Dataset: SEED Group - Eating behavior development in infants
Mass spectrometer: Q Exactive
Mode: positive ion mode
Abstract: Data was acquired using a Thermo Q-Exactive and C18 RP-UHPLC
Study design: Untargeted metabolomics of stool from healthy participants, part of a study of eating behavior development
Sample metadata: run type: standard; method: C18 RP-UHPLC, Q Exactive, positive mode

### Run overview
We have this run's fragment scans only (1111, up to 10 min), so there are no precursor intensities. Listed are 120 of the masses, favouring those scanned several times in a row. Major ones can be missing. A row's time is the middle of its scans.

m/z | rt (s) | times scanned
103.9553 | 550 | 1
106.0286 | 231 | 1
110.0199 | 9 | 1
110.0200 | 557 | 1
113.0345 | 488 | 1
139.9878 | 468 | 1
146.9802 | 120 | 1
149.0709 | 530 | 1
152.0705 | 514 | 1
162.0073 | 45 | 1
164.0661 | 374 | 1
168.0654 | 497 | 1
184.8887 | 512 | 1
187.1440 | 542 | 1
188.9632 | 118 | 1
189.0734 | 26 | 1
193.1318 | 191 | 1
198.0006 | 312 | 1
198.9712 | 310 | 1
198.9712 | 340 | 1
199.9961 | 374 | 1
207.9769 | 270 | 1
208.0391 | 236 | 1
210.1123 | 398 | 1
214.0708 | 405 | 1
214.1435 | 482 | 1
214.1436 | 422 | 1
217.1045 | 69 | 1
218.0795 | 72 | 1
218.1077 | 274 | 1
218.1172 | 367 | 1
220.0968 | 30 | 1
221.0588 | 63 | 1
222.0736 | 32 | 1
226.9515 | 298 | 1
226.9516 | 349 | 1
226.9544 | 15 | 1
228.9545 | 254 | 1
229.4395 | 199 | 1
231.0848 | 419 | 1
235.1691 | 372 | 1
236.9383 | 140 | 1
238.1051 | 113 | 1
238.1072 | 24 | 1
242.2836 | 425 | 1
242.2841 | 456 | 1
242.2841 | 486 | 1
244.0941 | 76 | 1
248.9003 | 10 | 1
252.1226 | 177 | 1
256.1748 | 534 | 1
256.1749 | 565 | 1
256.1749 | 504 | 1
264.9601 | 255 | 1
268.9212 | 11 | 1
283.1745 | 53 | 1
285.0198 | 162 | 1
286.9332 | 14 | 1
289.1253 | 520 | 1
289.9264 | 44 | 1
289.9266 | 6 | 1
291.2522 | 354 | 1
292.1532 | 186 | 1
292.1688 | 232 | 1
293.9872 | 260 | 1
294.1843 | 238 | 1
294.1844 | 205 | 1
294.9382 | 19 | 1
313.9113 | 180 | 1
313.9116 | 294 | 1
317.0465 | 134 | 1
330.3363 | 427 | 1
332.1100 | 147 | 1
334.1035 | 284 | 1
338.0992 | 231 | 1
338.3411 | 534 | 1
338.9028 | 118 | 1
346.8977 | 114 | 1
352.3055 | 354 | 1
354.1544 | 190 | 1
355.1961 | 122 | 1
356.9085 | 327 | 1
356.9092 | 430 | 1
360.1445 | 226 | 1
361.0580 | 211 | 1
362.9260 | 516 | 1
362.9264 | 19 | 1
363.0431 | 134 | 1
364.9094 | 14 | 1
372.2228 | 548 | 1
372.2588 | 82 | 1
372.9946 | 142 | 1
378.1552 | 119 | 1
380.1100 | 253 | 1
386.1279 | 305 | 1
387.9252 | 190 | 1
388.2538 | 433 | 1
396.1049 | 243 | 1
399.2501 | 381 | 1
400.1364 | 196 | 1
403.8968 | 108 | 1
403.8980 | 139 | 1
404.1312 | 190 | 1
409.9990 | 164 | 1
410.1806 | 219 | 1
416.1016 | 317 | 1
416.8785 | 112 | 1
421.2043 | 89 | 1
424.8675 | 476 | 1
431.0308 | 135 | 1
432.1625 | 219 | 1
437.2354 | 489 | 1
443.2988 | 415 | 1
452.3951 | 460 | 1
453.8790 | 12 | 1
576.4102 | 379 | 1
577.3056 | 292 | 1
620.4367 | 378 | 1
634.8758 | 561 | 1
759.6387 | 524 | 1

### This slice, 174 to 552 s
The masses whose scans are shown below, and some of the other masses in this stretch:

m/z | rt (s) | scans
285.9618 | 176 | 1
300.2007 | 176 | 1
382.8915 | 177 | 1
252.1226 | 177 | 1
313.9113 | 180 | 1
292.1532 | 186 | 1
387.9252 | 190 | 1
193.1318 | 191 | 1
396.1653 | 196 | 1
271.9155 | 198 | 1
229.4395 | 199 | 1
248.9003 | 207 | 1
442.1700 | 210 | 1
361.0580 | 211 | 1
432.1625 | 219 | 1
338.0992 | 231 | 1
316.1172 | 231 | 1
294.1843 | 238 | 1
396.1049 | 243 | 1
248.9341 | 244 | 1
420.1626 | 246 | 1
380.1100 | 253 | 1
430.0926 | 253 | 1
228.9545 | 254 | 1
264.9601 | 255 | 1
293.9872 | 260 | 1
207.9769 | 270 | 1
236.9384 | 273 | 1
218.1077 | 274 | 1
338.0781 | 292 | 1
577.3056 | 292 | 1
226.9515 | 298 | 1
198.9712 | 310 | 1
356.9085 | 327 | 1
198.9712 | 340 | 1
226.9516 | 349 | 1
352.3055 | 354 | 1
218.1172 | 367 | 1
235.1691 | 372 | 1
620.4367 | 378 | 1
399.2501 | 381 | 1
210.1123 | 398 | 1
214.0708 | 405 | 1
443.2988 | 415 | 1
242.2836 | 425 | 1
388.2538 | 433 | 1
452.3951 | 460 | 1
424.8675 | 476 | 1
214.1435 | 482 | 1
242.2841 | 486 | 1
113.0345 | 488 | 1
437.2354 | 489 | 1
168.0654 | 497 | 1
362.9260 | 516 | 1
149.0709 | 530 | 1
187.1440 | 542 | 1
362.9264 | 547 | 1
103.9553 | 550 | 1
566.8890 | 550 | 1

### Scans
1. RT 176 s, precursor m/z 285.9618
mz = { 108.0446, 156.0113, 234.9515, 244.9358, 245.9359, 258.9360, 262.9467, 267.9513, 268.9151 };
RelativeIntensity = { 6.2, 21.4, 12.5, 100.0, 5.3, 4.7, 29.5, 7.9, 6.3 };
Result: Likely inorganic or metal-containing ion. Confidence 0.80.

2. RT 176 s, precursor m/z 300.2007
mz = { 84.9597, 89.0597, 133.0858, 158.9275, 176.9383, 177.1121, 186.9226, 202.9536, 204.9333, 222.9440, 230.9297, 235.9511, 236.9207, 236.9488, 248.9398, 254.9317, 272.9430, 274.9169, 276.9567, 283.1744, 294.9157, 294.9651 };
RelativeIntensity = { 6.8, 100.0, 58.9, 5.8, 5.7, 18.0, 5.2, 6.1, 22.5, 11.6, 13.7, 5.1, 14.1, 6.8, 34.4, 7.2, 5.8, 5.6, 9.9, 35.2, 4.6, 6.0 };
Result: Likely Hexaethylene glycol, OCCOCCOCCOCCOCCOCCO (C12H26O7, [M+NH4]+). Confidence 0.82.
Annotated peaks:
- 89.0597: C4H9O2+ (*CCOCCO)
- 133.0858: C6H13O3+ (*CCOCCOCCO)
- 283.1744: C12H27O7+ loss of NH3
Chance of each structure for C12H26O7 [M+NH4]+:
- Hexaethylene glycol, OCCOCCOCCOCCOCCOCCO: 0.82
- other: 0.18

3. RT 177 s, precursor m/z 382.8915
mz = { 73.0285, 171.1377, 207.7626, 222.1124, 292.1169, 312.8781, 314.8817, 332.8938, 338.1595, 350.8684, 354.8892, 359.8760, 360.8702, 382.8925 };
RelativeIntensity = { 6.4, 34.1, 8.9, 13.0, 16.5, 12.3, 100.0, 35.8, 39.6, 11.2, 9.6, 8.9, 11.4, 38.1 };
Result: Likely inorganic or metal-containing ion. Confidence 0.65.

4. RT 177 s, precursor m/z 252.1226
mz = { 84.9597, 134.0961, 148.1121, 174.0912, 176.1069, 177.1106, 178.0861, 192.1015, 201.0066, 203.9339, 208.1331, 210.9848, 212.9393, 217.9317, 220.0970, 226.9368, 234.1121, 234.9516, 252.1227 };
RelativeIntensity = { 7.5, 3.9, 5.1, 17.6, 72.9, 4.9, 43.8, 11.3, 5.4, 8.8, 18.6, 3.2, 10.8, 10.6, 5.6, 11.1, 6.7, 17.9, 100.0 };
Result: C13H18NO4+; most likely C13H17NO4 as [M+H]+. No structure assigned. Confidence 0.90.
Annotated peaks:
- 134.0961: C9H12N+
- 148.1121: C10H14N+
- 174.0912: C11H12NO+ loss of C2H6O3
- 176.1069: C11H14NO+ loss of C2H4O3
- 178.0861: C10H12NO2+ loss of C3H6O2
- 192.1015: C11H14NO2+ loss of C2H4O2
- 208.1331: C12H18NO2+ loss of CO2
- 220.0970: C12H14NO3+ loss of CH4O
- 234.1121: C13H16NO3+ loss of H2O
- 252.1227: C13H18NO4+ precursor
Chance of each structure for C13H17NO4 [M+H]+:
- C=CC1=CC(C(C)(C)C(=O)O)C=CN1C(=O)OC: 0.05
- COC(=O)c1c(C=C(C)C(=O)O)c(C)n(C)c1C: 0.05
- other: 0.90

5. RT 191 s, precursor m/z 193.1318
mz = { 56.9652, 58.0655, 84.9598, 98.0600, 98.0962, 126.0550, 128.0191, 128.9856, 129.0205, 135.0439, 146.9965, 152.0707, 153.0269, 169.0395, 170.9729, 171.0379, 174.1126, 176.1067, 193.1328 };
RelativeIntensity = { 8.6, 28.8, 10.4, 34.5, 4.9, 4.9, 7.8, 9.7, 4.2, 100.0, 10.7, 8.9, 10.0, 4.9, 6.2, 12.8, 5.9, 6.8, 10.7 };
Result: Ion formula probably C11H17N2O+. The call may need more than this one scan. Some main peaks are unassigned, so the spectrum may be mixed.

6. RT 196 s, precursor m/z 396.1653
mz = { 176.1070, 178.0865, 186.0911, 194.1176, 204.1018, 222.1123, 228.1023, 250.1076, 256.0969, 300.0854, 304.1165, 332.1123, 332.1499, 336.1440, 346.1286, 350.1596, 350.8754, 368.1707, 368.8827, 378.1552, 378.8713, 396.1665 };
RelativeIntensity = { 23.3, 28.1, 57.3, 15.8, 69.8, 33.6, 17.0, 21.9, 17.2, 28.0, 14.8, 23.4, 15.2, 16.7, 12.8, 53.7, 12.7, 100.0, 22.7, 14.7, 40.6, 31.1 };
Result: C19H26NO8+; most likely C19H25NO8 as [M+H]+. No structure assigned. Confidence 0.87.
Annotated peaks:
- 176.1070: C11H14NO+
- 178.0865: C10H12NO2+
- 186.0911: C12H12NO+
- 194.1176: C11H16NO2+
- 204.1018: C12H14NO2+
- 222.1123: C12H16NO3+
- 228.1023: C14H14NO2+
- 250.1076: C13H16NO4+
- 300.0854: C16H14NO5+
- 304.1165: C16H18NO5+ loss of C3H8O3
- 332.1123: C17H18NO6+
- 332.1499: C18H22NO5+ loss of CH2O2 + H2O
- 336.1440: C17H22NO6+ loss of C2H4O2
- 346.1286: C18H20NO6+
- 350.1596: C18H24NO6+ loss of CH2O2
- 368.1707: C18H26NO7+ loss of CO
- 378.1552: C19H24NO7+ loss of H2O
- 396.1665: C19H26NO8+ precursor

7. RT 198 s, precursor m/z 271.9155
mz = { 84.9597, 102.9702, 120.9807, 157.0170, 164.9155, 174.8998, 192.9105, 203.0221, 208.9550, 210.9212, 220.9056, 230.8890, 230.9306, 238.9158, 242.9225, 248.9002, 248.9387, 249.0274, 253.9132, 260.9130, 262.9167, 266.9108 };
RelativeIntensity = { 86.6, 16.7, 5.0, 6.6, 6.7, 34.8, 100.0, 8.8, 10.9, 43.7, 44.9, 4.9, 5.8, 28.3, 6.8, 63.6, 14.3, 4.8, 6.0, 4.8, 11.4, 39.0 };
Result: Likely inorganic or metal-containing ion. Confidence 0.80.

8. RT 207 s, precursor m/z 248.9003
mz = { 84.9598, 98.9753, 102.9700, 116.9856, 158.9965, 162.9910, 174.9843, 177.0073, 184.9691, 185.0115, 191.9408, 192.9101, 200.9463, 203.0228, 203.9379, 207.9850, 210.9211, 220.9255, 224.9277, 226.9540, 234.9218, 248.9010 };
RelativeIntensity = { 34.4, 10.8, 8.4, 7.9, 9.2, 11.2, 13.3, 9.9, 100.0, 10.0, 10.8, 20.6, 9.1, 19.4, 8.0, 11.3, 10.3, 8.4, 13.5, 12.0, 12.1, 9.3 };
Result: Likely inorganic or metal-containing ion. Confidence 0.80.

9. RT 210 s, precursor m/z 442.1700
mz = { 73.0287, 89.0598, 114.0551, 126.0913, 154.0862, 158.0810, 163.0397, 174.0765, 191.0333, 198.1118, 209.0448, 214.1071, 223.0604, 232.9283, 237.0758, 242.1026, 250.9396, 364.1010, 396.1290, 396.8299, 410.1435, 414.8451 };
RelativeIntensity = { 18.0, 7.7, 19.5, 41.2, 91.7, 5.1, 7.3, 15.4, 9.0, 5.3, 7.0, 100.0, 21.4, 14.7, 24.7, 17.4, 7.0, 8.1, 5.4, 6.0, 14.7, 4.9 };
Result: Formula candidates: C20H28NO10+ 0.87. Assuming C20H28NO10+: assigned product ions: 410.1435 C19H24NO9+, 396.1290 C18H22NO9+, 364.1010 C17H18NO8+, 242.1026 C11H16NO5+, 237.0758 C12H13O5+, 223.0604 C11H11O5+, 214.1071 C10H16NO4+, 209.0448 C10H9O5+, 198.1118 C10H16NO3+, 191.0333 C10H7O4+, 174.0765 C7H12NO4+, 163.0397 C9H7O3+, 158.0810 C7H12NO3+, 154.0862 C8H12NO2+, 126.0913 C7H12NO+, 114.0551 C5H8NO2+, 89.0598 C4H9O2+, 73.0287 C3H5O2+. Mass differences fit CH4O to 410.1435.

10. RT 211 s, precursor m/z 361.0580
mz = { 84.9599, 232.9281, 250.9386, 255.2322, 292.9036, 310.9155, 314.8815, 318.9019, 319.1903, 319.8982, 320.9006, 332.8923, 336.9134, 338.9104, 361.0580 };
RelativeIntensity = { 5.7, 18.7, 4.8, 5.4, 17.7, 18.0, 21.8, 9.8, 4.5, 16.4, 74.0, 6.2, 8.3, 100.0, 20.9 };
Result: Composition C13H14N4NaO5S+; not identified further. This ion alone may not settle the call. Some main peaks are unassigned, so the spectrum may be mixed.

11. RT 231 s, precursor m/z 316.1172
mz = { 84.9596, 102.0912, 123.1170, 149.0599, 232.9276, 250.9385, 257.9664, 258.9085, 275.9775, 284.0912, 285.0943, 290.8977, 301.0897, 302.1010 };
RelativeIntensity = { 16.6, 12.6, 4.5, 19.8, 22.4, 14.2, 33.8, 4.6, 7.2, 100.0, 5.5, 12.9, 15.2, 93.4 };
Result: C17H18NO5+; most likely C17H17NO5 as [M+H]+. No structure assigned. This scan alone may not settle the call. Confidence 0.78.
Annotated peaks:
- 102.0912: C5H12NO+
- 149.0599: C9H9O2+
- 284.0912: C16H14NO4+ loss of CH4O
- 302.1010: C16H16NO5+ loss of CH2

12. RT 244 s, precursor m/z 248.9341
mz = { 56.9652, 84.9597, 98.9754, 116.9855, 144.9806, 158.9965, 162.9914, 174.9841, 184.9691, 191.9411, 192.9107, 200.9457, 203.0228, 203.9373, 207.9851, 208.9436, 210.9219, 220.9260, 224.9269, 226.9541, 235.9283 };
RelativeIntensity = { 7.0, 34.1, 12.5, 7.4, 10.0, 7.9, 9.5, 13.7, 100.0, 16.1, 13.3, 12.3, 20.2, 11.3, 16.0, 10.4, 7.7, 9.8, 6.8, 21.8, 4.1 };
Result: Likely inorganic or metal-containing ion. Confidence 0.80.

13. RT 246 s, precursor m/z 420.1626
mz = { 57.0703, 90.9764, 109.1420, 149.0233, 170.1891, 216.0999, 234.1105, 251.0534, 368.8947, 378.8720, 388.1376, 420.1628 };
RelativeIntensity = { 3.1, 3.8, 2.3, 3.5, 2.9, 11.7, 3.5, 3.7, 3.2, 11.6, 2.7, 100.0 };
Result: Mass differences fit CH4O to 388.1376. Fragments with one fitting formula: 57.0703 C4H9+.

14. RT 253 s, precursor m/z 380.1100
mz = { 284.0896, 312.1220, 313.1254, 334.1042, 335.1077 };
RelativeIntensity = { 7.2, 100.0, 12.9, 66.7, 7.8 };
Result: Formula candidates: C19H17F3NO4+ 0.77. The first would be C19H16F3NO4 as [M+H]+. Mass differences fit CH2O2 to 334.1042.

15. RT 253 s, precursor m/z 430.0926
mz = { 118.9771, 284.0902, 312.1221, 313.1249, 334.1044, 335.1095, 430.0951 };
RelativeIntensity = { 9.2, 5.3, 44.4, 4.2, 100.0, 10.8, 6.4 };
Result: Ion formula probably C19H21NNaO7S+. Confidence 0.61.
Annotated peaks:
- 118.9771: CH4NaO3S+
- 334.1044: C18H17NNaO4+ loss of CH4O3S
- 430.0951: C19H21NNaO7S+ precursor

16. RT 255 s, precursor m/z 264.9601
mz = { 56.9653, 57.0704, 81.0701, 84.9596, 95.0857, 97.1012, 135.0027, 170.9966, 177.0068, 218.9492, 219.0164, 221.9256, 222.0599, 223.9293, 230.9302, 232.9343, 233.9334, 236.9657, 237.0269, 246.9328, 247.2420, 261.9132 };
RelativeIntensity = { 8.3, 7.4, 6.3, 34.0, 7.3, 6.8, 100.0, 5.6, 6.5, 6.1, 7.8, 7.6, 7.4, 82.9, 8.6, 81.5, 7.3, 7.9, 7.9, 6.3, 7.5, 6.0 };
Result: Mass differences fit CH4O to 232.9343. Fragments with one fitting formula: 57.0704 C4H9+.

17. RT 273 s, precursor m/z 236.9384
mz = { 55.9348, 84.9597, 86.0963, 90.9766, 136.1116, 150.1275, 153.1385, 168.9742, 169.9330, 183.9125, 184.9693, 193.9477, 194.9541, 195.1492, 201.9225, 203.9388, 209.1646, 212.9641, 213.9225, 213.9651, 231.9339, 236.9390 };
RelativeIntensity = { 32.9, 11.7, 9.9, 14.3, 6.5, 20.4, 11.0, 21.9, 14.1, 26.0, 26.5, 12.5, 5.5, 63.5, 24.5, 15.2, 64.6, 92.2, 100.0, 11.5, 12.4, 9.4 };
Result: Likely inorganic or metal-containing ion. Confidence 0.80.

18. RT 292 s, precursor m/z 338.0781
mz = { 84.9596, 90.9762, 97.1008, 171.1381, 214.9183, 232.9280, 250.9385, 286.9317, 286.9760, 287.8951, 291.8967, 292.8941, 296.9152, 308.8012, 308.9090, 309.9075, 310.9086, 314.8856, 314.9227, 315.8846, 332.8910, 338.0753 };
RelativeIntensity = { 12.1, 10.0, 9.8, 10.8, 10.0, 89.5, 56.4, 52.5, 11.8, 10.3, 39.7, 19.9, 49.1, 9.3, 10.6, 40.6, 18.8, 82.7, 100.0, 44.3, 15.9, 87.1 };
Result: Fragments with one fitting formula: 97.1008 C7H13+.

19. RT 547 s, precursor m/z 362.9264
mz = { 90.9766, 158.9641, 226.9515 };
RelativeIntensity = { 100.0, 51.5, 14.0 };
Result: Likely salt cluster ion. Confidence 0.94.

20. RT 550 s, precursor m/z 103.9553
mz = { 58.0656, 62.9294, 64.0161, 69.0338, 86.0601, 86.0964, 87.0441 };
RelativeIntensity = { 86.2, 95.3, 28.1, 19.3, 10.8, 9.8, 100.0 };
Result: Not annotated.

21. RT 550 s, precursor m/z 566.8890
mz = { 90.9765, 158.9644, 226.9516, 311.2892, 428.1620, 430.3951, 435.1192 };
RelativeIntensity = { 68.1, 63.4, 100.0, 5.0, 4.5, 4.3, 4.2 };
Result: Likely salt cluster ion. Confidence 0.80.

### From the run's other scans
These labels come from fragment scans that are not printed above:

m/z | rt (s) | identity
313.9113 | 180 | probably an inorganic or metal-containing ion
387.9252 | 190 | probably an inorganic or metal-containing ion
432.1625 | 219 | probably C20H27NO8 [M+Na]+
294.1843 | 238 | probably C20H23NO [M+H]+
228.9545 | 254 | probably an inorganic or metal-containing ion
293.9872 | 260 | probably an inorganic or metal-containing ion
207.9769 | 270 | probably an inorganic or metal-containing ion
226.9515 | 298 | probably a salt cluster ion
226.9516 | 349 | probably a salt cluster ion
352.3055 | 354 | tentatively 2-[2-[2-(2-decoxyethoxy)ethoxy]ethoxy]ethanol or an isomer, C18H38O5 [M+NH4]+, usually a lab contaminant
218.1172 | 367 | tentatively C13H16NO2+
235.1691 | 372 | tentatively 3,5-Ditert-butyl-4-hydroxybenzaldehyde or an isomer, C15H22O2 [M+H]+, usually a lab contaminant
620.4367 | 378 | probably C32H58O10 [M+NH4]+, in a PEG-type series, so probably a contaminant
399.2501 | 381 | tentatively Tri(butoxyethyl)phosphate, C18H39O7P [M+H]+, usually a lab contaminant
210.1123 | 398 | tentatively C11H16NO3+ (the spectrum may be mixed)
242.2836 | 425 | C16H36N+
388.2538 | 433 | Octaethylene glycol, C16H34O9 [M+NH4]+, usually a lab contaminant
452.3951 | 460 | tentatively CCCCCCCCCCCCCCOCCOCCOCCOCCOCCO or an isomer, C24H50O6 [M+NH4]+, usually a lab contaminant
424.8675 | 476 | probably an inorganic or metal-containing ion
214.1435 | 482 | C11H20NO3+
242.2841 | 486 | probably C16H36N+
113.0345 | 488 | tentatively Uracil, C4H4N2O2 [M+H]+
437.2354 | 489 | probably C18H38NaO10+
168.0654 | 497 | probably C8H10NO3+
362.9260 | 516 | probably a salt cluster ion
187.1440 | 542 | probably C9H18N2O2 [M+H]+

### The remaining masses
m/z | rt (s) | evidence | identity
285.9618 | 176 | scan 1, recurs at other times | probably an inorganic or metal-containing ion (perhaps background, or a peak's tail)
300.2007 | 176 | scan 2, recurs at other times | likely Hexaethylene glycol, C12H26O7 [M+NH4]+, usually a lab contaminant (perhaps background, or a peak's tail)
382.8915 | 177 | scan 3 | probably an inorganic or metal-containing ion
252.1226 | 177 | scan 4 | probably C13H17NO4 [M+H]+
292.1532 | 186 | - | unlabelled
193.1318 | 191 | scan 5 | tentatively C11H17N2O+ (the spectrum may be mixed)
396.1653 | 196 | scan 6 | probably C19H25NO8 [M+H]+
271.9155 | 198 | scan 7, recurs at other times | probably an inorganic or metal-containing ion (perhaps background, or a peak's tail)
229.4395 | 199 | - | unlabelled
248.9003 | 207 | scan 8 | probably an inorganic or metal-containing ion
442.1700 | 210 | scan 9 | unlabelled
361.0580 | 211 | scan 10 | probably C13H14N4NaO5S+ (the spectrum may be mixed)
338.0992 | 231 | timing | probably [M+Na]+ of the molecule that gives 316.1172 (C17H17NO5)
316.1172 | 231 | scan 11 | probably C17H17NO5 [M+H]+
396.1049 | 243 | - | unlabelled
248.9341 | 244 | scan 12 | probably an inorganic or metal-containing ion
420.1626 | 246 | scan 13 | unlabelled
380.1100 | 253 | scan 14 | unlabelled
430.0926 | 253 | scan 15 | tentatively C19H21NNaO7S+
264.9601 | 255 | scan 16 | unlabelled
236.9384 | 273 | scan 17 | probably an inorganic or metal-containing ion
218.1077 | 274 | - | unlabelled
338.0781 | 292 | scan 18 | unlabelled
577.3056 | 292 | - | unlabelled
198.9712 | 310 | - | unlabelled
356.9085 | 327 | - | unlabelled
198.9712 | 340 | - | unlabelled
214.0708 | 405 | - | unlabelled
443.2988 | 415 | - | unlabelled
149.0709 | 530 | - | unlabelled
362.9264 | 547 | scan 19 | probably a salt cluster ion
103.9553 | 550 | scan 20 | unlabelled
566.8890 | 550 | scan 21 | probably a salt cluster ion

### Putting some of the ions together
- At 231 s, 2 masses probably come from one molecule, C17H17NO5: 316.1172 [M+H]+ and 338.0992 [M+Na]+.